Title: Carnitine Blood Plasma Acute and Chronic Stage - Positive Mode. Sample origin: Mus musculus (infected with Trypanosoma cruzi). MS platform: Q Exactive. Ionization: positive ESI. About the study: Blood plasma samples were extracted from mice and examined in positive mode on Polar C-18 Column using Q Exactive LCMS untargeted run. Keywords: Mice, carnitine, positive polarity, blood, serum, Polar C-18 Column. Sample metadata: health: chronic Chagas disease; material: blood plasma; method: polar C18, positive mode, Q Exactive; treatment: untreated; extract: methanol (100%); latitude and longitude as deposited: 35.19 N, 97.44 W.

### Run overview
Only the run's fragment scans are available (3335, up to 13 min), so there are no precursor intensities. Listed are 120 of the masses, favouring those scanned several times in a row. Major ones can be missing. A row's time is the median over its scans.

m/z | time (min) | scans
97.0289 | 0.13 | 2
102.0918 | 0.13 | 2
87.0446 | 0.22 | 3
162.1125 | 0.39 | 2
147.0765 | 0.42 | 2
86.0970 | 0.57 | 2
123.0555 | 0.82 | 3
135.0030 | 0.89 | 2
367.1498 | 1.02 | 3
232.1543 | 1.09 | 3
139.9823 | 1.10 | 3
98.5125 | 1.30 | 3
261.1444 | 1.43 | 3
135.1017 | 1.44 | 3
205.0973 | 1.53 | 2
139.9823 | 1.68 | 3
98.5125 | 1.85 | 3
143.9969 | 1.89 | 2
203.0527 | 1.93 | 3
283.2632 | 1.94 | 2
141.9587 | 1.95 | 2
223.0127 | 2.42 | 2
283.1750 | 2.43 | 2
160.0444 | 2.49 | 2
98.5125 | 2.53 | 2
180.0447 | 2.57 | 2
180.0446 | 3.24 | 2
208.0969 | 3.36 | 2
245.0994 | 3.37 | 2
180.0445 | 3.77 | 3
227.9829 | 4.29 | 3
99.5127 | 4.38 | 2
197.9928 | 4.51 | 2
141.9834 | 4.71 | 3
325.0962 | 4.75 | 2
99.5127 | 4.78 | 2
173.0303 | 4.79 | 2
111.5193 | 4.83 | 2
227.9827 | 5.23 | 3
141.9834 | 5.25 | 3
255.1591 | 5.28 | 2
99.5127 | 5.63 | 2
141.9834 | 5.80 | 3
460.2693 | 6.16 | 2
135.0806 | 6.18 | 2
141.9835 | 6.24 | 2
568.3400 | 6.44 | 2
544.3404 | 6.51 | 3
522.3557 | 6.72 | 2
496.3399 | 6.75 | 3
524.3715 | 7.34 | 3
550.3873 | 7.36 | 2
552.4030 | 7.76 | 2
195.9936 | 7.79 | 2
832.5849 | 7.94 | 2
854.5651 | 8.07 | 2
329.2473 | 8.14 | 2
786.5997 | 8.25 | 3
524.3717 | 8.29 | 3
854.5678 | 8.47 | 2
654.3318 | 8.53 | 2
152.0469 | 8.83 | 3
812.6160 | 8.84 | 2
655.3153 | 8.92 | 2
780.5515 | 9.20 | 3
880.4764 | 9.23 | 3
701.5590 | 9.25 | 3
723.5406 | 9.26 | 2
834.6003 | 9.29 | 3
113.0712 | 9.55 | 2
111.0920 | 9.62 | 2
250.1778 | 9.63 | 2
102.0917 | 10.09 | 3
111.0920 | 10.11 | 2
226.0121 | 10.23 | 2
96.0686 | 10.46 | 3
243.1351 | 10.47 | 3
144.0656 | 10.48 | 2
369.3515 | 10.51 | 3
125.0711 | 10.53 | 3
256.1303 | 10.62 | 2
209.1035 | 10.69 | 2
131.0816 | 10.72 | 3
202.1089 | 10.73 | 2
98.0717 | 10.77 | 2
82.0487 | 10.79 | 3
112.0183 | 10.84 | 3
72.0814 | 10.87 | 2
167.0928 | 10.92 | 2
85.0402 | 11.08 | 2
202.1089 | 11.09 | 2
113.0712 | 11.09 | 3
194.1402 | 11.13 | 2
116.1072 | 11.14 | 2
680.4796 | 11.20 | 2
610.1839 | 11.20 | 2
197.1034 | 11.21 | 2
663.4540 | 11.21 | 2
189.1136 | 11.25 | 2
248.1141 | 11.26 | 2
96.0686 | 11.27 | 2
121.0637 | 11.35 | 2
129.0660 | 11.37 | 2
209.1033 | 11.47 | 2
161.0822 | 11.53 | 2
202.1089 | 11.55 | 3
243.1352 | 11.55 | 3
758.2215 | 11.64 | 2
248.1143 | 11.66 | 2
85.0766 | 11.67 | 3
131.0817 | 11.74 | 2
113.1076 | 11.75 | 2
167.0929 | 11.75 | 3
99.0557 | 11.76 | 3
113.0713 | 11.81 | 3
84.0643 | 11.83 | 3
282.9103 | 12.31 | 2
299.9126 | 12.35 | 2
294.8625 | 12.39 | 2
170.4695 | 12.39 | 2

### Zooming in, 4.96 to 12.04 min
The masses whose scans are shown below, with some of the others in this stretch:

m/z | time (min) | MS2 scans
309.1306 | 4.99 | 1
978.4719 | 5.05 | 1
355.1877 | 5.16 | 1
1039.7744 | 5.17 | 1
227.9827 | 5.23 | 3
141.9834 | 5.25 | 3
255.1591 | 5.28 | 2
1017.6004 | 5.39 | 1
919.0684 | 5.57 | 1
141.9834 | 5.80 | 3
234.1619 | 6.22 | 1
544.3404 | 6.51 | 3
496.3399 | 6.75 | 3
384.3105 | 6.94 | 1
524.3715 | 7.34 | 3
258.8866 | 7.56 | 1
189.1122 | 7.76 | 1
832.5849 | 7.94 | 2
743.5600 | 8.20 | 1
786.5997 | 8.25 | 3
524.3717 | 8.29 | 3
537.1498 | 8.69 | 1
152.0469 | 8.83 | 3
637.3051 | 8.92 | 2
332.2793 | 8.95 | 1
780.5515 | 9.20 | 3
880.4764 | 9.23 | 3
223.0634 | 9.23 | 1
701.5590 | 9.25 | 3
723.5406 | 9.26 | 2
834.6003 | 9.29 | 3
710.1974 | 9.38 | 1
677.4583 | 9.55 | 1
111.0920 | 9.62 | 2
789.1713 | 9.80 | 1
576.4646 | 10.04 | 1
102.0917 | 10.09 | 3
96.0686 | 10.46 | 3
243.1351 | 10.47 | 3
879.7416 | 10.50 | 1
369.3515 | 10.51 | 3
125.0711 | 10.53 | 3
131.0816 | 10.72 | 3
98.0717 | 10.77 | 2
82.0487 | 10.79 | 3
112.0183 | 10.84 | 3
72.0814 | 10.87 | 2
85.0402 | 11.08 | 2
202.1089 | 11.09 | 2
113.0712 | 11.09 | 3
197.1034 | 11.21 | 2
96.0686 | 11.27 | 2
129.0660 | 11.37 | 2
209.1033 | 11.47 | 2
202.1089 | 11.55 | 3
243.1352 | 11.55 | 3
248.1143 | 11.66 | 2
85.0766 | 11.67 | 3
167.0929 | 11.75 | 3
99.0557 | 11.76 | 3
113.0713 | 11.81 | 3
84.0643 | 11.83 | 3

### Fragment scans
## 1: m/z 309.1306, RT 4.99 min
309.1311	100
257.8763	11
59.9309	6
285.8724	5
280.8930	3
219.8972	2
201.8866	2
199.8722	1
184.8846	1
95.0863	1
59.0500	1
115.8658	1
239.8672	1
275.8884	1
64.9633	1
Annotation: Best ion formula, uncertain: C14H22NaO6+. This ion alone may not settle the call.

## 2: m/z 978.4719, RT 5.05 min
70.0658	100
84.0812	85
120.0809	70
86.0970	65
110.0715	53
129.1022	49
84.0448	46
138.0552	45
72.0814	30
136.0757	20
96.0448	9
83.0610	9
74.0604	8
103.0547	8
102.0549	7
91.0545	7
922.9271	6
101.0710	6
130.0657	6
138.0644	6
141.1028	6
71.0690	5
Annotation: By mass alone: 141.1028 C7H13N2O+, 138.0552 C7H8NO2+, 130.0657 C9H8N+, 120.0809 C8H10N+, 110.0715 C5H8N3+, 103.0547 C8H7+, 102.0549 C4H8NO2+, 101.0710 C4H9N2O+, 96.0448 C5H6NO+, 91.0545 C7H7+, 86.0970 C5H12N+, 84.0812 C5H10N+, 84.0448 C4H6NO+, 83.0610 C4H7N2+, 74.0604 C3H8NO+, 72.0814 C4H10N+, 70.0658 C4H8N+.

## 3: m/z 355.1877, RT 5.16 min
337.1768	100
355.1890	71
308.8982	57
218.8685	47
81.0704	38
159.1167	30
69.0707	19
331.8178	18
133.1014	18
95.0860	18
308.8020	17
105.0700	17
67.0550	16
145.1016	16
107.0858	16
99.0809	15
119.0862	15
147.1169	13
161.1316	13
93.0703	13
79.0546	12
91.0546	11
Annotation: Likely formula C20H28O4 ([M+Na]+, ion C20H28NaO4+). Confidence 0.92.
Annotated peaks:
  355.1890 C20H28NaO4+ precursor
  159.1167 C12H15+
  147.1169 C11H15+
  145.1016 C11H13+
  133.1014 C10H13+
  119.0862 C9H11+
  107.0858 C8H11+
  105.0700 C8H9+
  99.0809 C6H11O+
  95.0860 C7H11+
  93.0703 C7H9+
  91.0546 C7H7+
  81.0704 C6H9+
  79.0546 C6H7+
  69.0707 C5H9+
  67.0550 C5H7+

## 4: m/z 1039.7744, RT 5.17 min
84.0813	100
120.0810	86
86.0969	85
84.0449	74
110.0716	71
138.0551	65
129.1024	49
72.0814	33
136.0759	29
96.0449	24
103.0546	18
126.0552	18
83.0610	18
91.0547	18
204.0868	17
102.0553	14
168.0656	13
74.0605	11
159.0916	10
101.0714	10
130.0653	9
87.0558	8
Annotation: By mass alone: 159.0916 C10H11N2+, 136.0759 C8H10NO+, 130.0653 C9H8N+, 129.1024 C6H13N2O+, 126.0552 C6H8NO2+, 120.0810 C8H10N+, 110.0716 C5H8N3+, 103.0546 C8H7+, 102.0553 C4H8NO2+, 101.0714 C4H9N2O+, 96.0449 C5H6NO+, 91.0547 C7H7+, 87.0558 C3H7N2O+, 86.0969 C5H12N+, 84.0813 C5H10N+, 84.0449 C4H6NO+, 83.0610 C4H7N2+, 74.0605 C3H8NO+, 72.0814 C4H10N+.

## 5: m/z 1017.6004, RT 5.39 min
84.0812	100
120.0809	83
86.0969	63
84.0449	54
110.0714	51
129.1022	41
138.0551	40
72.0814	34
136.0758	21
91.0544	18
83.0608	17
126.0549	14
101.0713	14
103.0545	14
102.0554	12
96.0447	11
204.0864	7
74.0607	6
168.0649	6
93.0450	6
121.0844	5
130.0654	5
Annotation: By mass alone: 120.0809 C8H10N+, 110.0714 C5H8N3+, 103.0545 C8H7+, 102.0554 C4H8NO2+, 101.0713 C4H9N2O+, 96.0447 C5H6NO+, 93.0450 C5H5N2+, 91.0544 C7H7+, 86.0969 C5H12N+, 84.0812 C5H10N+, 84.0449 C4H6NO+, 83.0608 C4H7N2+, 74.0607 C3H8NO+, 72.0814 C4H10N+.

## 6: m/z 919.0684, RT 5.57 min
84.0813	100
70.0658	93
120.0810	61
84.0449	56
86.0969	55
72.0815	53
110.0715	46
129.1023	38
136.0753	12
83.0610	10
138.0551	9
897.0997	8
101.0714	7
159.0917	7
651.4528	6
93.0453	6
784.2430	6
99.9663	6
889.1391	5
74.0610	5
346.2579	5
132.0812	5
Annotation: By mass alone: 159.0917 C10H11N2+, 132.0812 C9H10N+, 120.0810 C8H10N+, 110.0715 C5H8N3+, 101.0714 C4H9N2O+, 93.0453 C5H5N2+, 86.0969 C5H12N+, 84.0813 C5H10N+, 84.0449 C4H6NO+, 83.0610 C4H7N2+, 72.0815 C4H10N+, 70.0658 C4H8N+.

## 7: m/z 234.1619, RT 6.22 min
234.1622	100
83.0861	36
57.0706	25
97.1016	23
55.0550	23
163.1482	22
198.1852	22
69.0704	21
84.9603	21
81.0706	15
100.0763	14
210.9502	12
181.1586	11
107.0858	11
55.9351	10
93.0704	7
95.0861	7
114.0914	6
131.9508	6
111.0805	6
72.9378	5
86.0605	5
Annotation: Best ion formula, uncertain: C12H25ClNO+. Confidence 0.54.
Annotated peaks:
  234.1622 C12H25ClNO+ precursor
  198.1852 C12H24NO+ loss of HCl
  114.0914 C6H12NO+
  111.0805 C7H11O+
  107.0858 C8H11+
  100.0763 C5H10NO+
  97.1016 C7H13+
  95.0861 C7H11+
  93.0704 C7H9+
  86.0605 C4H8NO+
  83.0861 C6H11+
  81.0706 C6H9+
  69.0704 C5H9+
  57.0706 C4H9+
  55.0550 C4H7+
Chance of each structure for C12H24ClNO [M+H]+:
  12-chlorododecanamide, NC(=O)CCCCCCCCCCCCl (0.37)
  not listed (0.63)

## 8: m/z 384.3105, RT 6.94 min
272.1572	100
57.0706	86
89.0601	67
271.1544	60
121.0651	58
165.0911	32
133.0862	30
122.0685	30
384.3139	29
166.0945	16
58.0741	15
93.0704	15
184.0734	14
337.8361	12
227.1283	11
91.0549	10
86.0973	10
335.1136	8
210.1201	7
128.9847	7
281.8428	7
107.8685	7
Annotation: Likely formula C22H38O4 ([M+NH4]+, ion C22H42NO4+). Confidence 0.89.
Annotated peaks:
  384.3139 C22H42NO4+ precursor
  227.1283 C12H19O4+
  165.0911 C10H13O2+
  121.0651 C8H9O+
  93.0704 C7H9+
  91.0549 C7H7+
  57.0706 C4H9+

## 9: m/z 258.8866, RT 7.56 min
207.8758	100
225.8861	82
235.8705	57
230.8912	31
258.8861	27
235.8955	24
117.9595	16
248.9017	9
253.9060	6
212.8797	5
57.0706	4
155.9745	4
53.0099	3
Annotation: Reads as iron adduct ion (Fe2C4H5NO5+). Confidence 0.76.

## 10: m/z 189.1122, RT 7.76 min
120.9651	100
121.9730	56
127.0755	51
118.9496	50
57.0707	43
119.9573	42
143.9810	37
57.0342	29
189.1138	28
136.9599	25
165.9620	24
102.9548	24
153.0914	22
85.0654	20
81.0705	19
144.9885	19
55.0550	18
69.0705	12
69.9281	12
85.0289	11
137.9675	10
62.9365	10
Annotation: Best ion formula, uncertain: C9H17O4+. May be an in-source fragment. Much of the strong signal is not assigned to this ion.

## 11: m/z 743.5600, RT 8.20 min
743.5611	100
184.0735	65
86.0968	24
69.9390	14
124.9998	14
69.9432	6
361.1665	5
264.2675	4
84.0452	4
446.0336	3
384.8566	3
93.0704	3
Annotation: By mass alone: 86.0968 C5H12N+, 84.0452 C4H6NO+.

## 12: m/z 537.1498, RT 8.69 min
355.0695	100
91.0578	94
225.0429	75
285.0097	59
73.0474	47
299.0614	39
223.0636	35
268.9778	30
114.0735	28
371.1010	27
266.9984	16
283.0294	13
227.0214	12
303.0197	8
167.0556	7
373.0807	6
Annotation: Likely siloxane background ion. Confidence 0.95.

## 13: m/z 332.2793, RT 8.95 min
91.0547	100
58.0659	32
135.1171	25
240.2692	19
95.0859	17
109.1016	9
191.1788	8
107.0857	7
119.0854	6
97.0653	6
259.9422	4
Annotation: Best ion formula, uncertain: C18H38NO4+. This spectrum alone may not be enough to confirm it. Confidence 0.71.
Annotated peaks:
  240.2692 C16H34N+ loss of C2H4O4
  135.1171 C10H15+
  119.0854 C9H11+
  109.1016 C8H13+
  107.0857 C8H11+
  97.0653 C6H9O+
  95.0859 C7H11+
  91.0547 C7H7+

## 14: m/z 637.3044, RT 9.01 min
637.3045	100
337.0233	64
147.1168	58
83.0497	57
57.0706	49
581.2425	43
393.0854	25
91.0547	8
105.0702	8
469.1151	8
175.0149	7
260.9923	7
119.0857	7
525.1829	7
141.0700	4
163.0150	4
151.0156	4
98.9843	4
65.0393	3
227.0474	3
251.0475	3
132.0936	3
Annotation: Best ion formula, uncertain: C33H51O8P2+. Confidence 0.66.
Annotated peaks:
  637.3045 C33H51O8P2+ precursor
  581.2425 C29H43O8P2+ loss of C4H8
  525.1829 C25H35O8P2+
  337.0233 C11H15O8P2+
  260.9923 C5H11O8P2+
  251.0475 C12H12O4P+
  227.0474 C10H12O4P+
  163.0150 C5H8O4P+
  151.0156 C4H8O4P+
  147.1168 C11H15+
  141.0700 C11H9+
  119.0857 C9H11+
  105.0702 C8H9+
  98.9843 H4O4P+
  91.0547 C7H7+
  83.0497 C5H7O+
  65.0393 C5H5+
  57.0706 C4H9+

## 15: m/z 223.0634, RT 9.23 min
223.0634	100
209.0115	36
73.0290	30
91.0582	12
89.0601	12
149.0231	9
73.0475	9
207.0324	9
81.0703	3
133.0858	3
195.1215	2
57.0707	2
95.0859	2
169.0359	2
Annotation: By mass alone: 95.0859 C7H11+, 89.0601 C4H9O2+, 81.0703 C6H9+, 73.0290 C3H5O2+, 57.0707 C4H9+.

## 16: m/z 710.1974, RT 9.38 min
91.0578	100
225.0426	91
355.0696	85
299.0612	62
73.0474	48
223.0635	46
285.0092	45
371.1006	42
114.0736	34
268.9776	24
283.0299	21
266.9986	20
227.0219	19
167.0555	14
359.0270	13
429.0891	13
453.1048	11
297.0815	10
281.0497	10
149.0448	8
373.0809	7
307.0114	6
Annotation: Likely siloxane background ion. Confidence 0.95.

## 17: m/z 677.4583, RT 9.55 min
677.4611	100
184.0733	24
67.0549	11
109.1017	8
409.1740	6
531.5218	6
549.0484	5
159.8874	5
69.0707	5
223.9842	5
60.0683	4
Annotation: By mass alone: 109.1017 C8H13+, 69.0707 C5H9+, 67.0549 C5H7+.

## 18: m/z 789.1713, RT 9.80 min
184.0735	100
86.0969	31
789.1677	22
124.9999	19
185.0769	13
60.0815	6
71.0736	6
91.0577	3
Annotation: By mass alone: 86.0969 C5H12N+, 60.0815 C3H10N+.

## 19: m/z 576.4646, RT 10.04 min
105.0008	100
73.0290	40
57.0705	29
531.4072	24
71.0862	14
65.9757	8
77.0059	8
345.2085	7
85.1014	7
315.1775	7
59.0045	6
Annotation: Likely formula C32H62O5S ([M+NH4]+, ion C32H66NO5S+). Confidence 0.85.
Annotated peaks:
  531.4072 C30H59O5S+ loss of C2H7N
  105.0008 C3H5O2S+
  85.1014 C6H13+
  77.0059 C2H5OS+
  73.0290 C3H5O2+
  71.0862 C5H11+
  57.0705 C4H9+
Chance of each structure for C32H62O5S [M+NH4]+:
  CCCCCCCCCCCCCOC(=O)CC[S+]([O-])CCC(=O)OCCCCCCCCCCCCC (in silico) (0.14)
  CCCCCCCCCCCCCCOC(=O)CC[S+]([O-])CCC(=O)OCCCCCCCCCCCC (in silico) (0.03)
  CCCCCCCCCCCCOC(=O)CCSCCC(=O)OCCCCCCCCCCCCCCO (in silico) (0.03)
  not listed (0.80)

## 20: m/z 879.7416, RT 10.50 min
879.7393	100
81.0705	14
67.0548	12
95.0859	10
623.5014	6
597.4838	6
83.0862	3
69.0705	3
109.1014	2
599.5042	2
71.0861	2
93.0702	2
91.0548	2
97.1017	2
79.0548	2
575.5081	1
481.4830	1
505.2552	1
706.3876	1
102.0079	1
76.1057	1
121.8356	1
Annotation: Likely formula C55H100O6 ([M+Na]+, ion C55H100NaO6+). Confidence 0.89.
Annotated peaks:
  879.7393 C55H100NaO6+ precursor
  623.5014 C39H68NaO4+
  109.1014 C8H13+
  102.0079 C5H3NaO+•
  97.1017 C7H13+
  95.0859 C7H11+
  93.0702 C7H9+
  91.0548 C7H7+
  83.0862 C6H11+
  81.0705 C6H9+
  79.0548 C6H7+
  71.0861 C5H11+
  69.0705 C5H9+
  67.0548 C5H7+

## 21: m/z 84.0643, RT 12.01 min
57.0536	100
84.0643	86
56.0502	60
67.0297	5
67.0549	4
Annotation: Neutral losses: HCN to 57.0536.

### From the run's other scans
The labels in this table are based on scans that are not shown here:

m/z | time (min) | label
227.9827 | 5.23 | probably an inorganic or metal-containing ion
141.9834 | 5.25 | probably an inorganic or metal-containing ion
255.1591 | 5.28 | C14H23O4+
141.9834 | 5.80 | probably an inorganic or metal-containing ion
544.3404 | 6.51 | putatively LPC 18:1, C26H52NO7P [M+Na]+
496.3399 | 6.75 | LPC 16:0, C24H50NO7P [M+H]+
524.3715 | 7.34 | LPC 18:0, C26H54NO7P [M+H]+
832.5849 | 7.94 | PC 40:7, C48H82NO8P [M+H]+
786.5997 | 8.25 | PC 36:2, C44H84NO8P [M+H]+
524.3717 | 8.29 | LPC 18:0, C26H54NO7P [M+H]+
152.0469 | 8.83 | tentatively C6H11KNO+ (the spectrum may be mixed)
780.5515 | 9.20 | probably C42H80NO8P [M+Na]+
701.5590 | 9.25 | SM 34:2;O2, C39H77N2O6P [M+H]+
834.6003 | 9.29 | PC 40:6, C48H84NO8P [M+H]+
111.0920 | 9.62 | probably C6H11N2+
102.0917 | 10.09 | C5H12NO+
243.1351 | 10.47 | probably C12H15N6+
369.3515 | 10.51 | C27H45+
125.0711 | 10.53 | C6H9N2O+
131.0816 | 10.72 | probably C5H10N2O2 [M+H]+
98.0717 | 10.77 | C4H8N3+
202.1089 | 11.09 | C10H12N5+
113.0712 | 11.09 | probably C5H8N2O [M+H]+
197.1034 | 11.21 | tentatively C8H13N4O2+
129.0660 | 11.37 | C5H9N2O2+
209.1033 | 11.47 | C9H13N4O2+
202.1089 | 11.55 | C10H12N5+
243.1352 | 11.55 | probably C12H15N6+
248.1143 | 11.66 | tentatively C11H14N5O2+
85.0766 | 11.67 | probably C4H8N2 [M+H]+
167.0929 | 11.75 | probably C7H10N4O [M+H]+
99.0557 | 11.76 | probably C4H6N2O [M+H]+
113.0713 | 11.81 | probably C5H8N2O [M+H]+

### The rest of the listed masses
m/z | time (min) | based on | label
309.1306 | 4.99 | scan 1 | tentatively C14H22NaO6+
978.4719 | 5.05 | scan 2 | unknown
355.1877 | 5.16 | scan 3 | probably C20H28O4 [M+Na]+
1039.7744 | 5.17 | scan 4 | unknown
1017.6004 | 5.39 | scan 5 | unknown
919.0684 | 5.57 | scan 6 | unknown
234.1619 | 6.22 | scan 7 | tentatively C12H25ClNO+
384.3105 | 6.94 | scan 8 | probably C22H38O4 [M+NH4]+
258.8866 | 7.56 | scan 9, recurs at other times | probably an iron adduct ion (perhaps background, or a peak's tail)
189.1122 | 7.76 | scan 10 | tentatively C9H17O4+ (the spectrum may be mixed)
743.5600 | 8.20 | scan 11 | unknown
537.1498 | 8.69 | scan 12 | probably a siloxane background ion
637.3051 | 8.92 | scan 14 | tentatively C33H51O8P2+
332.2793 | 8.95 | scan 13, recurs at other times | tentatively C18H38NO4+ (perhaps background, or a peak's tail)
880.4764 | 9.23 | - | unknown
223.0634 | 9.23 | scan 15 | unknown
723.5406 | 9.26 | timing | probably [M+Na]+ of the molecule that gives 701.5590 (SM 34:2;O2)
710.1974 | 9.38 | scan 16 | probably a siloxane background ion
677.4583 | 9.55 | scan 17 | unknown
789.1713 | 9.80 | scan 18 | unknown
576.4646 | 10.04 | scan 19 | probably C32H62O5S [M+NH4]+
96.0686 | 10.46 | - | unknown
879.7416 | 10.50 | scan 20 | probably C55H100O6 [M+Na]+
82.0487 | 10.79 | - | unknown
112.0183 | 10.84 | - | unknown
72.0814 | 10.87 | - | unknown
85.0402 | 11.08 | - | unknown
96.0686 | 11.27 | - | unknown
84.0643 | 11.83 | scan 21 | unknown

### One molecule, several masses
- At 9.25 min, 2 masses probably come from one molecule, SM 34:2;O2 (C39H77N2O6P): 701.5590 [M+H]+ and 723.5406 [M+Na]+.